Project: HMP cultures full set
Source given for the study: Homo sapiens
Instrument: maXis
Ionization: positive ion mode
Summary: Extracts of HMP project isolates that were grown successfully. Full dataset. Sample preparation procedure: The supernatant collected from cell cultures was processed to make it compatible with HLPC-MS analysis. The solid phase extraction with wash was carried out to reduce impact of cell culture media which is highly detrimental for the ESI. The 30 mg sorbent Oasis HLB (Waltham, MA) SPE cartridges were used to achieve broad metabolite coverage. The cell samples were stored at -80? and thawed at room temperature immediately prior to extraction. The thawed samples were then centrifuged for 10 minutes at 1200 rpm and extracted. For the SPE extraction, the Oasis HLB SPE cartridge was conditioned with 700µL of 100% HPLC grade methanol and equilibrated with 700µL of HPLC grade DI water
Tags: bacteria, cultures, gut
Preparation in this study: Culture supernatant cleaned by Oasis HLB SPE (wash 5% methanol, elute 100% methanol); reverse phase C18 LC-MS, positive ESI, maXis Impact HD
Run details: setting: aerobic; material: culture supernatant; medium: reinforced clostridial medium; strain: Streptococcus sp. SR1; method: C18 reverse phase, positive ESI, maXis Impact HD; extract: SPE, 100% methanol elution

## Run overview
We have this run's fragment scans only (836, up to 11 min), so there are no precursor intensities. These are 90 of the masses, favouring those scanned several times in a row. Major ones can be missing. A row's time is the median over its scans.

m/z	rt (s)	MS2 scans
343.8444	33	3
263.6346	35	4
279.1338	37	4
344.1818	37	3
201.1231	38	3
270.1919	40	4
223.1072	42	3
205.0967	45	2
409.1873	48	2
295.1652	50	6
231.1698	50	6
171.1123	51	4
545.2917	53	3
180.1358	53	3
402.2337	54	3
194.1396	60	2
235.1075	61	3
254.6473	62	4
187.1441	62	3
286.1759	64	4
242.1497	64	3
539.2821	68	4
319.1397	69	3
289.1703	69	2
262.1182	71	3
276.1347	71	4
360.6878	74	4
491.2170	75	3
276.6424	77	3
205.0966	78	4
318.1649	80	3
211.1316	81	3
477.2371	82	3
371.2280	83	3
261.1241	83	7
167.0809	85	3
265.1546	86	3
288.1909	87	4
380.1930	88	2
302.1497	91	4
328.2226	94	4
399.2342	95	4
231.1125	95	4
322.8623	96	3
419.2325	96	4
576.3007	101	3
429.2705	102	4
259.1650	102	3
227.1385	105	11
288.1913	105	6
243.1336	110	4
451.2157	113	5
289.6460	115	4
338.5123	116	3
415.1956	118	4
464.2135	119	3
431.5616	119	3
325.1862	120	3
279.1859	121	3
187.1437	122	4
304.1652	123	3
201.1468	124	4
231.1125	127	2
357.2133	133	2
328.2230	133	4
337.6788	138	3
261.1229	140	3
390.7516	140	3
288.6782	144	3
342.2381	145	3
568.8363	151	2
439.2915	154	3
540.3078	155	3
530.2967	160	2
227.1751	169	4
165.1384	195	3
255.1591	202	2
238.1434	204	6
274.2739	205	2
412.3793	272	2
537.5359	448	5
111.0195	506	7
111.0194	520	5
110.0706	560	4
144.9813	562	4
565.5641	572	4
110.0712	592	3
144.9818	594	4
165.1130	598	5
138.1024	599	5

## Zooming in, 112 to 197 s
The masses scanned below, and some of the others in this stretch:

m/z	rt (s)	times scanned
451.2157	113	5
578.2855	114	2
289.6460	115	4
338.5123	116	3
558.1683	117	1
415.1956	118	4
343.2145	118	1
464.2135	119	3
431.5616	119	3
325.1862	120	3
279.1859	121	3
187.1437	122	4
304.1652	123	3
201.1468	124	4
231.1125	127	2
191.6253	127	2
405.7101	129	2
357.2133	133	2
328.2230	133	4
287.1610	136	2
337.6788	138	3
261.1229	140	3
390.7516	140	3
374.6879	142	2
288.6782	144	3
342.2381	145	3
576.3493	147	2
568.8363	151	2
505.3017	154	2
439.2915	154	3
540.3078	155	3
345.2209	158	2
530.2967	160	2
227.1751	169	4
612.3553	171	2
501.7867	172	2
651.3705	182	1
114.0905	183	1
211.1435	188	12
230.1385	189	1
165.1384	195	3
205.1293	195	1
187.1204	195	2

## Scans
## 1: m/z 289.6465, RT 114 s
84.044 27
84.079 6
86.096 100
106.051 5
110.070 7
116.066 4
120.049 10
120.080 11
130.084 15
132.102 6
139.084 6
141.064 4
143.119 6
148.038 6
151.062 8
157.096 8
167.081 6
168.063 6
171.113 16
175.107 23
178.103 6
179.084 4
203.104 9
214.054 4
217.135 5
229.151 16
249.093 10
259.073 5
Fragments with one fitting formula: 86.096 C5H12N+, 84.079 C5H10N+, 84.044 C4H6NO+. Often a marker: 86.096 (leucine or isoleucine immonium), 84.044 (glutamate or glutamine fragment); isomers are possible.

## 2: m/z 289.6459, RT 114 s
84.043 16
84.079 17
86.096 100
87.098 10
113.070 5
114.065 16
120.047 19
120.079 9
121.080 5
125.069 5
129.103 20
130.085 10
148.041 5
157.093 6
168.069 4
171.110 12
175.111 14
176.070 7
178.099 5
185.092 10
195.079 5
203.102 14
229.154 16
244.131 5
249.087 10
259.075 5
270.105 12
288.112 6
Fragments with one fitting formula: 86.096 C5H12N+, 84.079 C5H10N+, 84.043 C4H6NO+. Often a marker: 86.096 (leucine or isoleucine immonium), 84.079 (lysine or pipecolate immonium), 84.043 (glutamate or glutamine fragment); isomers are possible.

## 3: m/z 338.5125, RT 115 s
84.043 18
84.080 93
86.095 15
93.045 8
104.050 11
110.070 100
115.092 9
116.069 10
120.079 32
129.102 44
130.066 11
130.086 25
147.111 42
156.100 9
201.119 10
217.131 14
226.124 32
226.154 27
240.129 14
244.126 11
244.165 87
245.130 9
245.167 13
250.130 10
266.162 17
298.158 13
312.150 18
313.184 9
Fragments with one fitting formula: 130.086 C6H12NO2+, 130.066 C9H8N+, 104.050 C7H6N+, 86.095 C5H12N+, 84.080 C5H10N+. Often a marker: 84.080 (lysine or pipecolate immonium); isomers are possible.

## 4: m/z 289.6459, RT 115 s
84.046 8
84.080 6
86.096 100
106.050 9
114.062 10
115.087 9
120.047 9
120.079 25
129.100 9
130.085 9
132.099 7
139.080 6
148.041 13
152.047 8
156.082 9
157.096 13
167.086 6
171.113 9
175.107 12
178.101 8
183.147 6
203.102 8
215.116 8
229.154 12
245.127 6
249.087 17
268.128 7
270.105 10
Fragments with one fitting formula: 86.096 C5H12N+, 84.080 C5H10N+. Often a marker: 86.096 (leucine or isoleucine immonium); isomers are possible.

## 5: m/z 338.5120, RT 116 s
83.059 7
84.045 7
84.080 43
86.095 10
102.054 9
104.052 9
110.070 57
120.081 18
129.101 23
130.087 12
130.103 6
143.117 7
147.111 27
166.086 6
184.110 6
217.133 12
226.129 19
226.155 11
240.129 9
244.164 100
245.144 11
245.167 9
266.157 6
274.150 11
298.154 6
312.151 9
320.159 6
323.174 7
Fragments with one fitting formula: 102.054 C4H8NO2+, 86.095 C5H12N+, 84.080 C5H10N+, 84.045 C4H6NO+. Often a marker: 84.080 (lysine or pipecolate immonium); isomers are possible.

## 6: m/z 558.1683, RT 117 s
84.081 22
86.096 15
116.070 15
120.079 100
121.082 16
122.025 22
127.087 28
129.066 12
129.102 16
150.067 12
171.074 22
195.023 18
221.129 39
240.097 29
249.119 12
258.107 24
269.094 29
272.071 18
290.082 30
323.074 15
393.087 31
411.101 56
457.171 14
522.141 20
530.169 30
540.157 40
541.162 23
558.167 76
Losses from the precursor: H2O to 540.157, CO to 530.169. Fragment formulas: 540.157 C22H30N5O7S2+, 530.169 C21H32N5O7S2+, 522.141 C22H28N5O6S2+, 240.097 C10H14N3O4+, 127.087 C6H11N2O+, 84.081 C5H10N+. Ion C22H32N5O8S2+, likely [M+H]+ of C22H31N5O8S2; structure open.

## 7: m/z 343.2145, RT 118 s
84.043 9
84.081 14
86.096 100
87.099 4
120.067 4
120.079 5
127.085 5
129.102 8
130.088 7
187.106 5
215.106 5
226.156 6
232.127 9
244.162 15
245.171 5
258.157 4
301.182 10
Fragments with one fitting formula: 86.096 C5H12N+, 84.081 C5H10N+. Often a marker: 86.096 (leucine or isoleucine immonium); isomers are possible.

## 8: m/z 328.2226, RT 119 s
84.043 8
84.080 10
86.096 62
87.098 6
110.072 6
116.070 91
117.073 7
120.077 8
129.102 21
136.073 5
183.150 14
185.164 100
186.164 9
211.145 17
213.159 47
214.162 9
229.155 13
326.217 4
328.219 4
Assigned ions: 185.164 C10H21N2O+, 116.070 C5H10NO2+, 86.096 C5H12N+. Ion C16H30N3O4+, likely [M+H]+ of C16H29N3O4; structure open. Likely class: Carboxylic acids and derivatives.
Candidates for C16H29N3O4 [M+H]+, with the chance of each:
  Ile-Val-Pro, CCC(C)C(N)C(=O)NC(C(=O)N1CCCC1C(=O)O)C(C)C (10%)
  Val-Ile-Pro, CCC(C)C(NC(=O)C(N)C(C)C)C(=O)N1CCCC1C(=O)O (8%)
  Leu-Val-Pro, CC(C)CC(N)C(=O)NC(C(=O)N1CCCC1C(=O)O)C(C)C (6%)
  Val-Leu-Pro, CC(C)CC(NC(=O)C(N)C(C)C)C(=O)N1CCCC1C(=O)O (4%)
  not listed (72%)

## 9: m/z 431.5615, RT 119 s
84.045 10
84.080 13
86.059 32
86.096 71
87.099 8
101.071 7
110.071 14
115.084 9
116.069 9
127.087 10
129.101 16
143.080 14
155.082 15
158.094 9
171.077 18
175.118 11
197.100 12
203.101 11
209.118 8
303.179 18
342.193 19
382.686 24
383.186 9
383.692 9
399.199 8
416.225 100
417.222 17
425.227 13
Fragments with one fitting formula: 127.087 C6H11N2O+, 86.096 C5H12N+, 86.059 C4H8NO+, 84.080 C5H10N+, 84.045 C4H6NO+. Often a marker: 86.096 (leucine or isoleucine immonium); isomers are possible.

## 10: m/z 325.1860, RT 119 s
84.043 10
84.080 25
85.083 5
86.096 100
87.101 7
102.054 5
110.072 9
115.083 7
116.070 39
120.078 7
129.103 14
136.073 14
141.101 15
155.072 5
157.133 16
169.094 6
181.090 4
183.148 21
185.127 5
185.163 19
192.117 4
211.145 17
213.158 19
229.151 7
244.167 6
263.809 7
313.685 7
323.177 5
Fragments with one fitting formula: 116.070 C5H10NO2+, 86.096 C5H12N+, 84.080 C5H10N+, 84.043 C4H6NO+. Often a marker: 86.096 (leucine or isoleucine immonium), 84.080 (lysine or pipecolate immonium); isomers are possible.

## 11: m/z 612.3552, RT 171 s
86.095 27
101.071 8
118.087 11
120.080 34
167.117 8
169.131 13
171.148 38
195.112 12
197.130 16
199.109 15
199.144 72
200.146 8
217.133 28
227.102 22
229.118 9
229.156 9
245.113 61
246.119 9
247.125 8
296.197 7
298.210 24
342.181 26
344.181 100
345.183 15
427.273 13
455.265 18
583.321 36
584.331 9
Fragments with one fitting formula: 118.087 C5H12NO2+, 101.071 C4H9N2O+, 86.095 C5H12N+. Often a marker: 86.095 (leucine or isoleucine immonium); isomers are possible.

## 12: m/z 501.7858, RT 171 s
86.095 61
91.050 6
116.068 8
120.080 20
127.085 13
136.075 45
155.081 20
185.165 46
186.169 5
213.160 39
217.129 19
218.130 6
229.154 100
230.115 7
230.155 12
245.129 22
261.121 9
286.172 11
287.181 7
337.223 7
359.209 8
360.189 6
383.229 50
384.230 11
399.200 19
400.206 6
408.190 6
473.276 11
Fragments with one fitting formula: 86.095 C5H12N+. Often a marker: 86.095 (leucine or isoleucine immonium); isomers are possible.

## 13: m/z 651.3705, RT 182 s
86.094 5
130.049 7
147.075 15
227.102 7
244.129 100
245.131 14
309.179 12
Assigned product ions: 244.129 C10H18N3O4+, 147.075 C5H11N2O3+. Ion C31H51N6O9+, likely [M+H]+ of C31H50N6O9; structure open.

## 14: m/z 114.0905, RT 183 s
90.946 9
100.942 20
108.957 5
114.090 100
Composition C6H12NO+; not identified further. This scan alone may not settle the call.

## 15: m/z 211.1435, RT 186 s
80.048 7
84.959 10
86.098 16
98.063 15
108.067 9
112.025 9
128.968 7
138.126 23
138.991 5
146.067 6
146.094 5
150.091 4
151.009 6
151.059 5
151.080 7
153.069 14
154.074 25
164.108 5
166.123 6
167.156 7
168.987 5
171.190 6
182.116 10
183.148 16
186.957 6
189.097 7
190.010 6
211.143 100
Losses from the precursor: CO to 183.148. Fragment formulas: 183.148 C10H19N2O+, 182.116 C10H16NO2+, 150.091 C9H12NO+. Tentatively Cyclo(proline-leucine), CC(C)CC1NC(=O)C2CCCN2C1=O or a related isomer (C11H18N2O2, [M+H]+).

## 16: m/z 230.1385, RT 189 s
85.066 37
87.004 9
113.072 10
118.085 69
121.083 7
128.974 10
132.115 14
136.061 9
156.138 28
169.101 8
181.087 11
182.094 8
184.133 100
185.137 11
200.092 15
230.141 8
Losses from the precursor: CH2O2 to 184.133, C2H2O3 to 156.138. Ion C11H20NO4+, likely [M+H]+ of C11H19NO4; structure open. Likely class: Carboxylic acids and derivatives. This scan alone may not settle the call.

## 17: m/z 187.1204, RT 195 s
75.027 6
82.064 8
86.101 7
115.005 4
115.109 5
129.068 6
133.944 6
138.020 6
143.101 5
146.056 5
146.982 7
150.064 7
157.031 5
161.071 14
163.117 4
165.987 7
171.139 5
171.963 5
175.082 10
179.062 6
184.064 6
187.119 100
Composition C10H16N2Na+; not identified further. Another ion of the same compound would help confirm this.

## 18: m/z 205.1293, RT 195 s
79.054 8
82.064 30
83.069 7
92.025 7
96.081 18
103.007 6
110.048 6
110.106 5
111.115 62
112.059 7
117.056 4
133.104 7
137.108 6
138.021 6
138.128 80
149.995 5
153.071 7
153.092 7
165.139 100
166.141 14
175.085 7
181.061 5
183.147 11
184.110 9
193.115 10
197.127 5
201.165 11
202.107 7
Fragments with one fitting formula: 79.054 C6H7+.

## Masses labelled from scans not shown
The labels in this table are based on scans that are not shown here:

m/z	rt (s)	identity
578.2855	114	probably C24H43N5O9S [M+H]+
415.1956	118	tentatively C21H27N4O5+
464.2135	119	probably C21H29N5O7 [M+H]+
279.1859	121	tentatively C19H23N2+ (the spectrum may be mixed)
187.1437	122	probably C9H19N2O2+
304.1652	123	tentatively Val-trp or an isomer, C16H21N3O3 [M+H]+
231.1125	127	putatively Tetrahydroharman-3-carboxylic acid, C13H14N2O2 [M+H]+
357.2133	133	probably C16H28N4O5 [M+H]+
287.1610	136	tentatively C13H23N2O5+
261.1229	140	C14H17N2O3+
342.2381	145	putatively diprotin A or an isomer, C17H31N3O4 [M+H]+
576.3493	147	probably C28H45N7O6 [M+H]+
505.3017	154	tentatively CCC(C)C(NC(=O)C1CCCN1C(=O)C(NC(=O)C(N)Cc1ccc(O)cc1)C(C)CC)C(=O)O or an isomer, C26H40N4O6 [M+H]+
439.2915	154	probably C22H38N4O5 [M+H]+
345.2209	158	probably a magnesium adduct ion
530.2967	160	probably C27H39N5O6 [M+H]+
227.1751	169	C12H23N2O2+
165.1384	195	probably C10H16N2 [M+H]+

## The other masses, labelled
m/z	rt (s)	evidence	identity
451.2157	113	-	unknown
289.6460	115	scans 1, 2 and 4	unknown
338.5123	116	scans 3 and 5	unknown
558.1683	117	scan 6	probably C22H31N5O8S2 [M+H]+
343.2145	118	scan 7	unknown
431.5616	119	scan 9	unknown
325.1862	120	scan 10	unknown
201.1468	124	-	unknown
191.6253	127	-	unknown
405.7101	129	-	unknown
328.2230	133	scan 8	probably C16H29N3O4 [M+H]+
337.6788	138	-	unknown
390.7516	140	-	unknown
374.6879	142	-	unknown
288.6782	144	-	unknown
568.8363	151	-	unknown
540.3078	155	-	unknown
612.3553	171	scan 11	unknown
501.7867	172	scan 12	unknown
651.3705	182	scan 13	probably C31H50N6O9 [M+H]+
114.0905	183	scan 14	probably C6H12NO+
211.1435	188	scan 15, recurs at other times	tentatively Cyclo(proline-leucine) or an isomer, C11H18N2O2 [M+H]+ (perhaps background, or a peak's tail)
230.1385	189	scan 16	probably C11H19NO4 [M+H]+
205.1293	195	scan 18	unknown
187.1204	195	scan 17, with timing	probably [M+Na]+ of the molecule that gives 165.1384 (C10H16N2)

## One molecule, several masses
- At 195 s, 2 masses probably come from one molecule, C10H16N2: 165.1384 [M+H]+ and 187.1204 [M+Na]+.